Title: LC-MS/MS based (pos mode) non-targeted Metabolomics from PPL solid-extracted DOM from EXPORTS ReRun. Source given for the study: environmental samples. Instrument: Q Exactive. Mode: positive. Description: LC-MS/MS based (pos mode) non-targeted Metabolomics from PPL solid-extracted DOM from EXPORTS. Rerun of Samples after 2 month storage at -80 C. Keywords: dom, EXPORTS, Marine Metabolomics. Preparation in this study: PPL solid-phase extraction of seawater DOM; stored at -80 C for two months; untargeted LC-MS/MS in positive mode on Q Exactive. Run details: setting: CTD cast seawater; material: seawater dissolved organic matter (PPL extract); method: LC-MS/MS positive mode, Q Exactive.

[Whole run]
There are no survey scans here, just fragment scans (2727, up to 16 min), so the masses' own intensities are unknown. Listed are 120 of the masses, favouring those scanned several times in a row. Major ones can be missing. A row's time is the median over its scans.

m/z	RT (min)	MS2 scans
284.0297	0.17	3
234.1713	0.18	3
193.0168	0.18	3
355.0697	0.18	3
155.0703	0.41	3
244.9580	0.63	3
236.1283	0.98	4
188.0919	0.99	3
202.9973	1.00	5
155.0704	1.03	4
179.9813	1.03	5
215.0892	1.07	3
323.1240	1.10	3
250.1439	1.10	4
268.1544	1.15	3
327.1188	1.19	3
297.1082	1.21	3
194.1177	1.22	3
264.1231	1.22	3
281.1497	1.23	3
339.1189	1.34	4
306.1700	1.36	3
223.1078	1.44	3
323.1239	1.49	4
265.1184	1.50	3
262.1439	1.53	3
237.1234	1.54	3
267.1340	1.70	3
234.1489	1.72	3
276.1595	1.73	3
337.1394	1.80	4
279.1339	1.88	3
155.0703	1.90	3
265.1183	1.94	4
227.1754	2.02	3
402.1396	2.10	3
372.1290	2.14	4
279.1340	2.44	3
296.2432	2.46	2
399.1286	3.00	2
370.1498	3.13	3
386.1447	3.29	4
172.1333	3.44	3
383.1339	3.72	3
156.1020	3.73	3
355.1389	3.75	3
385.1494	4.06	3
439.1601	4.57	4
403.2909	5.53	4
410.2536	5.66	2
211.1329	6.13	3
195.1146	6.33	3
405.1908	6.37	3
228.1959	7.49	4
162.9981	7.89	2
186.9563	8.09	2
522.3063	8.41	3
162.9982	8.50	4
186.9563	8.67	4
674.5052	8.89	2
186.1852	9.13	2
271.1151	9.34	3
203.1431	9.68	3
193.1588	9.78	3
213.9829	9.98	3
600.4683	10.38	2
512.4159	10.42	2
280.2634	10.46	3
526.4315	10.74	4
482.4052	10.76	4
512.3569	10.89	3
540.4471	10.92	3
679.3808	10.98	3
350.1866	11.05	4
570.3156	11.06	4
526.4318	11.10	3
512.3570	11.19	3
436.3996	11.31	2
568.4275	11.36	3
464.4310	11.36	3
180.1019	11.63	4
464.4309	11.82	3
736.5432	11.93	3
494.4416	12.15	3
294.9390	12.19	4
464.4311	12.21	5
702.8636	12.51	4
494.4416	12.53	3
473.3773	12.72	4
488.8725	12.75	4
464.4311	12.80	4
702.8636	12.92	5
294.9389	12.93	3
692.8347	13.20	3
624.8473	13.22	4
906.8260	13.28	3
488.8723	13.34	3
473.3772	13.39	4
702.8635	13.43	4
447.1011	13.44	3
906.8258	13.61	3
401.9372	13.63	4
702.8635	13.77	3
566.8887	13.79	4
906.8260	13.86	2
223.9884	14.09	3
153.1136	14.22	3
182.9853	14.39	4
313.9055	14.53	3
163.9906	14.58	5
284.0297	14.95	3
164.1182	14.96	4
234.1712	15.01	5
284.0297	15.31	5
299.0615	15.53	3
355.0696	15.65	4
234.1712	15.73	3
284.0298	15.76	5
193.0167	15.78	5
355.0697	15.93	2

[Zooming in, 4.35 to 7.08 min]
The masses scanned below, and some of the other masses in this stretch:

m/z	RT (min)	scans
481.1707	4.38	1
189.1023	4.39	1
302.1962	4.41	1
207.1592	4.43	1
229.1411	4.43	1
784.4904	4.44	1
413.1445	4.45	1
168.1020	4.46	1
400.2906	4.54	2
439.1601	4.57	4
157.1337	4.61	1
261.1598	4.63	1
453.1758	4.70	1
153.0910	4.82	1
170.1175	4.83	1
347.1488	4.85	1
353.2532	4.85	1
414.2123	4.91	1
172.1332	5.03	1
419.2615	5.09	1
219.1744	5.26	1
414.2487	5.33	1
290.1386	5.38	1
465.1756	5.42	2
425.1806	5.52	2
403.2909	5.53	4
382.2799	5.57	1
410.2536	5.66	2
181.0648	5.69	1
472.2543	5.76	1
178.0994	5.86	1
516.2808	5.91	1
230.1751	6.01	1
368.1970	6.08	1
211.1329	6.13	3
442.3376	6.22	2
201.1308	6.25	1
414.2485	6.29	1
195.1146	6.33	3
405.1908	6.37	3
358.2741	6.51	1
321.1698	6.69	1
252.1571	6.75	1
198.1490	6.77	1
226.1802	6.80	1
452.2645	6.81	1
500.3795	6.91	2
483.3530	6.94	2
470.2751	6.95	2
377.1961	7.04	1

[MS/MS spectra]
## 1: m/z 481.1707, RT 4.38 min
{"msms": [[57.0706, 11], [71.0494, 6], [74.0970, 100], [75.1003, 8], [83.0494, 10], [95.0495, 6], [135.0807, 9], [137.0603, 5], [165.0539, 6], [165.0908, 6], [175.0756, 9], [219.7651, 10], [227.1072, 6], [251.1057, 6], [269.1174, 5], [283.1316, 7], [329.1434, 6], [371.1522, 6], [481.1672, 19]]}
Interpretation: Low-mass fragments fit 137.0603 C8H9O2+, 135.0807 C9H11O+, 95.0495 C6H7O+, 83.0494 C5H7O+, 74.0970 C4H12N+, 71.0494 C4H7O+.

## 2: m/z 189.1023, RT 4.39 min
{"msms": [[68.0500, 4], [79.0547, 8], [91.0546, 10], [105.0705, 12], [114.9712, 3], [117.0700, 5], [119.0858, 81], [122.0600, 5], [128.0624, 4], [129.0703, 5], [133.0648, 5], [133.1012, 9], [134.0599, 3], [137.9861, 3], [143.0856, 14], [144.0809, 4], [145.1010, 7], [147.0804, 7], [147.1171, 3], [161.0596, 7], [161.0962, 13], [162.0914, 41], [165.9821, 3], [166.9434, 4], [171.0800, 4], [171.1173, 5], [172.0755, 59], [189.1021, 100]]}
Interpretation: Ion formula C11H13N2O+; adduct and structure open.
Assigned peaks:
  68.0500: C4H6N+
  79.0547: C6H7+
  91.0546: C7H7+ (C4H6N2O lost)
  105.0705: C8H9+ (C3H4N2O lost)
  117.0700: C9H9+ (C2H4N2O lost)
  119.0858: C9H11+ (C2H2N2O lost)
  122.0600: C7H8NO+ (C4H5N lost)
  129.0703: C10H9+ (CH4N2O lost)
  133.0648: C9H9O+ (C2H4N2 lost)
  133.1012: C10H13+ (CN2O lost)
  144.0809: C10H10N+ (CH3NO lost)
  147.0804: C10H11O+ (CH2N2 lost)
  162.0914: C10H12NO+ (HCN lost)
  172.0755: C11H10NO+ (NH3 lost)
  189.1021: C11H13N2O+ precursor

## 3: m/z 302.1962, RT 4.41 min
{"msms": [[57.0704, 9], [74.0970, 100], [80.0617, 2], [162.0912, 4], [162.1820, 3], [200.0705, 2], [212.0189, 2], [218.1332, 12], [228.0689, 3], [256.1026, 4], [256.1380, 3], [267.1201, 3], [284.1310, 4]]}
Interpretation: Ion formula probably C15H28NO5+. This scan alone may not settle the call.
Assigned peaks:
  57.0704: C4H9+
  74.0970: C4H12N+

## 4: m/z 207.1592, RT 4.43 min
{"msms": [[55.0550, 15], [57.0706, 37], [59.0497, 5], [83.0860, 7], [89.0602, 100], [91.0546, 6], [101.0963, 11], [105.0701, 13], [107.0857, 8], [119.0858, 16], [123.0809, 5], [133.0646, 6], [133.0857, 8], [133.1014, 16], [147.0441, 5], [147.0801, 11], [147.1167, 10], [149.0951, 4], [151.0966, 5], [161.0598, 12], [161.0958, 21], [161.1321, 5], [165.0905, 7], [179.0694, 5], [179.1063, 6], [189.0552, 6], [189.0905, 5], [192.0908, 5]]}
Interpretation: Likely Triethylene glycol monobutyl ether, CCCCOCCOCCOCCO or a close isomer (C10H22O4, [M+H]+).
Assigned peaks:
  55.0550: C4H7+
  57.0706: C4H9+
  59.0497: C3H7O+
  83.0860: C6H11+
  89.0602: C4H9O2+
  91.0546: C7H7+
  101.0963: C6H13O+
  105.0701: C8H9+
  107.0857: C8H11+
  119.0858: C9H11+
  123.0809: C8H11O+
  133.0857: C6H13O3+ (C4H10O lost)
  151.0966: C6H15O4+ (C4H8 lost)
Possible structures for C10H22O4 [M+H]+ (probability):
  0.50 Triethylene glycol monobutyl ether, CCCCOCCOCCOCCO
  0.50 other

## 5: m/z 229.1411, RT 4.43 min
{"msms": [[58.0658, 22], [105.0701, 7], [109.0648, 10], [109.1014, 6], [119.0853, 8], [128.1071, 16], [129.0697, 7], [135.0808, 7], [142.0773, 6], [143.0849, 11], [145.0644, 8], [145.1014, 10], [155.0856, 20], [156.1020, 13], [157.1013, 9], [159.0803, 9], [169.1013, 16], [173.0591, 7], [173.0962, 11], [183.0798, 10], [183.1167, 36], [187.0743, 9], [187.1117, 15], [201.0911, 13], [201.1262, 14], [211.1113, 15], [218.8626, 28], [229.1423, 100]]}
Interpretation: Elutes with scan 4, and the two masses fit one molecule, C10H22O4, as [M+H]+ there and [M+Na]+ here. That would make the ion C10H22NaO4+.

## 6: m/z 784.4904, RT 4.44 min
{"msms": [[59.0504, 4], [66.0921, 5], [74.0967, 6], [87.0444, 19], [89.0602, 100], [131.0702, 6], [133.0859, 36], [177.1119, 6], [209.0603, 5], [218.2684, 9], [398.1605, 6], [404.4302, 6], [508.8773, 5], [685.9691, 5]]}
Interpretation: Likely HO-PEG17-OH, OCCOCCOCCOCCOCCOCCOCCOCCOCCOCCOCCOCCOCCOCCOCCOCCOCCO (C34H70O18, [M+NH4]+). Class: Organooxygen compounds.
Assigned peaks:
  87.0444: C4H7O2+
  89.0602: C4H9O2+ (*CCOCCO)
  131.0702: C6H11O3+
  133.0859: C6H13O3+ (*CCOCCOCCO)
  177.1119: C8H17O4+ (*CCOCCOCCOCCO)
  209.0603: C14H9O2+
  398.1605: C22H24NO6+
Possible structures for C34H70O18 [M+NH4]+ (probability):
  0.85 HO-PEG17-OH, OCCOCCOCCOCCOCCOCCOCCOCCOCCOCCOCCOCCOCCOCCOCCOCCOCCO
  0.15 other

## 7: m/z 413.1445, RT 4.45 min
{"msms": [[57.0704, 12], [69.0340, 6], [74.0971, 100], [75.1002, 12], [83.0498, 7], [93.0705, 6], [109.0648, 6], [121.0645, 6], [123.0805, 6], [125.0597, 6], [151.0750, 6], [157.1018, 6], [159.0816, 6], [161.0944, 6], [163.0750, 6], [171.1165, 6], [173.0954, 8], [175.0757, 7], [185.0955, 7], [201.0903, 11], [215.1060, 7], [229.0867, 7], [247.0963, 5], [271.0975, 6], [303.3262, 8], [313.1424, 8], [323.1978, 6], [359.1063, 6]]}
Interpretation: Ion formula C19H25O10+; adduct and structure open. This scan alone may not settle the call. Some main peaks are unassigned, so the spectrum may be mixed.

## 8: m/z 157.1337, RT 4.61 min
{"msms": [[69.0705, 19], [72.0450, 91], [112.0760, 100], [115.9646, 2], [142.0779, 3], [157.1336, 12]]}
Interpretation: Ion C8H17N2O+, likely [M+H]+ of C8H16N2O; structure open.
Assigned peaks:
  69.0705: C5H9+ (C3H8N2O lost)
  72.0450: C3H6NO+ (C5H11N lost)
  112.0760: C6H10NO+ (C2H7N lost)
  157.1336: C8H17N2O+ precursor
Possible structures for C8H16N2O [M+H]+ (probability):
  0.43 N,N-dimethylpiperidine-1-carboxamide, CN(C)C(=O)N1CCCCC1
  0.57 other

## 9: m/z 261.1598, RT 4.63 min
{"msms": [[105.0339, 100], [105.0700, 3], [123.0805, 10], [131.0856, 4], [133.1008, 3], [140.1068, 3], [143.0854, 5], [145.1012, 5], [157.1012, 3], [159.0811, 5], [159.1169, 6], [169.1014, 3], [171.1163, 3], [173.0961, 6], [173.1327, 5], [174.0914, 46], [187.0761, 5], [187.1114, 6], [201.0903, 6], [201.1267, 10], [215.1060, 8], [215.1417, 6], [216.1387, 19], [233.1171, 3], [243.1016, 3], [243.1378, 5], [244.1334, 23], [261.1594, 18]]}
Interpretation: Ion C15H21N2O2+, likely [M+H]+ of C15H20N2O2; structure open.
Assigned peaks:
  105.0339: C7H5O+
  123.0805: C8H11O+
  131.0856: C10H11+
  143.0854: C11H11+
  145.1012: C11H13+
  159.0811: C11H11O+
  159.1169: C12H15+
  173.0961: C12H13O+ (C3H8N2O lost)
  173.1327: C13H17+ (C2H4N2O2 lost)
  174.0914: C11H12NO+ (C4H9NO lost)
  187.0761: C12H11O2+ (C3H10N2 lost)
  187.1114: C13H15O+ (C2H6N2O lost)
  216.1387: C14H18NO+ (CH3NO lost)
  244.1334: C15H18NO2+ (NH3 lost)
  261.1594: C15H21N2O2+ precursor

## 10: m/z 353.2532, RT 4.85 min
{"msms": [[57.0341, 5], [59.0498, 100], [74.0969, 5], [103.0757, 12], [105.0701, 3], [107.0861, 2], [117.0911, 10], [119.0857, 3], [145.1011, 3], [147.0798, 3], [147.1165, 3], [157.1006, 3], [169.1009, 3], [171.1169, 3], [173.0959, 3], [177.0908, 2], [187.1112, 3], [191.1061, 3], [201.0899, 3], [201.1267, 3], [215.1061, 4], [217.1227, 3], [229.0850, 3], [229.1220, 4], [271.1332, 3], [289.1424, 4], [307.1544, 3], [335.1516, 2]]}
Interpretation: Ion C17H37O7+, likely [M+H]+ of C17H36O7; structure open.
Assigned peaks:
  57.0341: C3H5O+
  59.0498: C3H7O+
  103.0757: C5H11O2+
  117.0911: C6H13O2+

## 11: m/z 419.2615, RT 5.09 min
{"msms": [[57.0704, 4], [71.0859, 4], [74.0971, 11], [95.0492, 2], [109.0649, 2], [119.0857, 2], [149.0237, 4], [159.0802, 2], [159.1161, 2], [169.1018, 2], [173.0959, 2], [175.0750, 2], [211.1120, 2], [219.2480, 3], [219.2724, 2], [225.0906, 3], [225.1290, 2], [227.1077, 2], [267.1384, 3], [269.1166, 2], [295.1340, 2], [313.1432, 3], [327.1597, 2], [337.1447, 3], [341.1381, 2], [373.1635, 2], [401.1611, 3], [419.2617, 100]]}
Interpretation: Ion formula probably C19H40NaO8+. This ion alone may not settle the call.

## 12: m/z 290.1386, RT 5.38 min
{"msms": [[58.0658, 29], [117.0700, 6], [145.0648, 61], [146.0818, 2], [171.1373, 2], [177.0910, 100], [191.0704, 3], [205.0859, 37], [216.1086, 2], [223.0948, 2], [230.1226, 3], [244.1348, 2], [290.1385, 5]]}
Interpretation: Ion formula C16H20NO4+; adduct and structure open.
Assigned peaks:
  58.0658: C3H8N+
  117.0700: C9H9+
  145.0648: C10H9O+
  177.0910: C11H13O2+
  205.0859: C12H13O3+ (C4H7NO lost)
  290.1385: C16H20NO4+ precursor

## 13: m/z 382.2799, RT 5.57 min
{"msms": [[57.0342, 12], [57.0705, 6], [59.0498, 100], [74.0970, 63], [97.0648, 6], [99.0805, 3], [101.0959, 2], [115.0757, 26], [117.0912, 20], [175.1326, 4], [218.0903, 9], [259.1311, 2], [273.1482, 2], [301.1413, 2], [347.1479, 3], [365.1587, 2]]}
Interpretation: Ion formula C18H40NO7+; adduct and structure open.
Assigned peaks:
  57.0342: C3H5O+
  57.0705: C4H9+
  59.0498: C3H7O+
  97.0648: C6H9O+
  115.0757: C6H11O2+
  117.0912: C6H13O2+

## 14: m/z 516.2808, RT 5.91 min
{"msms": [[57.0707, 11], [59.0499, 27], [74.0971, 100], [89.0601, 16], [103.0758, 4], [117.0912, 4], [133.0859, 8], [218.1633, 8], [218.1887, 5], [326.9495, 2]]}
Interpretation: Ranked ion formulas (unconfirmed): C25H42NO10+, score 0.38. Low-mass fragments fit 133.0859 C6H13O3+, 89.0601 C4H9O2+, 74.0971 C4H12N+. Commonly read as 89.0601 (polyethylene glycol unit), though other structures fit.

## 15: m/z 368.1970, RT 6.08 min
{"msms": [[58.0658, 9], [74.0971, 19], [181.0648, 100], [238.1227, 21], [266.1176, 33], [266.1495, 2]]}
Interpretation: Ion formula probably C21H26N3O3+.
Assigned peaks:
  58.0658: C3H8N+
  74.0971: C4H12N+
  181.0648: C13H9O+
  238.1227: C16H16NO+
  266.1176: C17H16NO2+

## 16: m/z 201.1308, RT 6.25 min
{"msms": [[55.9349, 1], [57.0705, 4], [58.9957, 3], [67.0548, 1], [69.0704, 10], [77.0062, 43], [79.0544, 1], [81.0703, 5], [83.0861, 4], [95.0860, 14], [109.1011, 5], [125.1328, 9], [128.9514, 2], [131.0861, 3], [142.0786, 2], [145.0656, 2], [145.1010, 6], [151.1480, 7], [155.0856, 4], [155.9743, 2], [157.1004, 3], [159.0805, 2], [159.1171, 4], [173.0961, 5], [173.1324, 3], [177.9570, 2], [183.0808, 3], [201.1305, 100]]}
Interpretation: Ion formula C11H21OS+; adduct and structure open.
Assigned peaks:
  57.0705: C4H9+
  58.9957: C2H3S+
  69.0704: C5H9+
  77.0062: C2H5OS+
  81.0703: C6H9+
  83.0861: C6H11+
  95.0860: C7H11+
  109.1011: C8H13+ (C3H8OS lost)
  125.1328: C9H17+ (C2H4OS lost)
  151.1480: C11H19+ (H2OS lost)
  201.1305: C11H21OS+ precursor

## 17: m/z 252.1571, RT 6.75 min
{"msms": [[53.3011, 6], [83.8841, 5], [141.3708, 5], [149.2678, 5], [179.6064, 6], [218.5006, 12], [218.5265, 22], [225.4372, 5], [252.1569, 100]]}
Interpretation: Ion formula C12H23NNaO3+; adduct and structure open. This ion alone may not settle the call.

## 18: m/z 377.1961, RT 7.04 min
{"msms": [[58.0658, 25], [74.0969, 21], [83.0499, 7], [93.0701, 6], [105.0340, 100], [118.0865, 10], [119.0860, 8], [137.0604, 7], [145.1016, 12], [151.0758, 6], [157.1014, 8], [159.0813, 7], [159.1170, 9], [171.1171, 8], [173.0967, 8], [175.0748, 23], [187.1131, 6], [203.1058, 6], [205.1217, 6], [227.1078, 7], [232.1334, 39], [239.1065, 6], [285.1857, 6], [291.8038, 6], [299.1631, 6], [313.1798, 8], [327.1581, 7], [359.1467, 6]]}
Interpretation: Ion formula probably C21H29O6+.

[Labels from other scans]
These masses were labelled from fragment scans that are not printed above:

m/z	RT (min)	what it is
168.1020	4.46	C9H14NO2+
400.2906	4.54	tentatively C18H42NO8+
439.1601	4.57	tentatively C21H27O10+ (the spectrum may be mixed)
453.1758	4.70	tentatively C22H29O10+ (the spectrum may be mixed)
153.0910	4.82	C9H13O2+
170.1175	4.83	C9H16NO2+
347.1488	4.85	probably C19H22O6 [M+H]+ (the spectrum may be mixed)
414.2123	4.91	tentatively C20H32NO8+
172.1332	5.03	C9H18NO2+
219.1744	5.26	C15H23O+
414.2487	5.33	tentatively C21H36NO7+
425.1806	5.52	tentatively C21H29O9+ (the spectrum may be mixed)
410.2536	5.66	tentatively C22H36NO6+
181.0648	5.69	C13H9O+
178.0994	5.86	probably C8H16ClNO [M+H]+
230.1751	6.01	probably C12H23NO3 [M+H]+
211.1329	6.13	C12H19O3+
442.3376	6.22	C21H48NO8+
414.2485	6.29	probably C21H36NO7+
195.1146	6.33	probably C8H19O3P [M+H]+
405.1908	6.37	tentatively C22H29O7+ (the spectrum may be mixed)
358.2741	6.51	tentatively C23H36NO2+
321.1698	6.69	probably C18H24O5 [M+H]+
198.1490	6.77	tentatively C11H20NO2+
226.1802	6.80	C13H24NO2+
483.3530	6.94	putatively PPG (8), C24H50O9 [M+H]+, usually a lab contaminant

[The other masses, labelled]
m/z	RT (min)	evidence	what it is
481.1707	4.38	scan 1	no label
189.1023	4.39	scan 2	C11H13N2O+
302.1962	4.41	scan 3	tentatively C15H28NO5+
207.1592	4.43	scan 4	likely Triethylene glycol monobutyl ether or an isomer, C10H22O4 [M+H]+, usually a lab contaminant
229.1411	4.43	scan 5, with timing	probably [M+Na]+ of the molecule that gives 207.1592 (likely Triethylene glycol monobutyl ether or an isomer), usually a lab contaminant
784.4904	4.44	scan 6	likely HO-PEG17-OH, C34H70O18 [M+NH4]+, usually a lab contaminant
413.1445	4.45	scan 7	probably C19H25O10+ (the spectrum may be mixed)
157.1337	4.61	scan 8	probably C8H16N2O [M+H]+
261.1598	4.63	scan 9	probably C15H20N2O2 [M+H]+
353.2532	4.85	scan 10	probably C17H36O7 [M+H]+
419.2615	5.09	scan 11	tentatively C19H40NaO8+
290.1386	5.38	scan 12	C16H20NO4+
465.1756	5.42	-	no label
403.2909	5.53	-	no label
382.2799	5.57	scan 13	C18H40NO7+
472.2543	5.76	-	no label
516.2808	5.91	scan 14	no label
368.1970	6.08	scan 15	tentatively C21H26N3O3+
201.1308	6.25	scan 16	C11H21OS+
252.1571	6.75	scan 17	probably C12H23NNaO3+
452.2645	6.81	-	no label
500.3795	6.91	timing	probably [M+NH4]+ of the molecule that gives 483.3530 (putatively PPG (8)), usually a lab contaminant
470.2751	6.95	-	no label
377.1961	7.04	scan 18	tentatively C21H29O6+

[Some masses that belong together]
- At 4.43 min, 2 masses probably come from one molecule, likely Triethylene glycol monobutyl ether or an isomer (C10H22O4), usually a lab contaminant: 207.1592 [M+H]+ and 229.1411 [M+Na]+.
- At 6.94 min, 2 masses probably come from one molecule, putatively PPG (8) (C24H50O9), usually a lab contaminant: 483.3530 [M+H]+ and 500.3795 [M+NH4]+.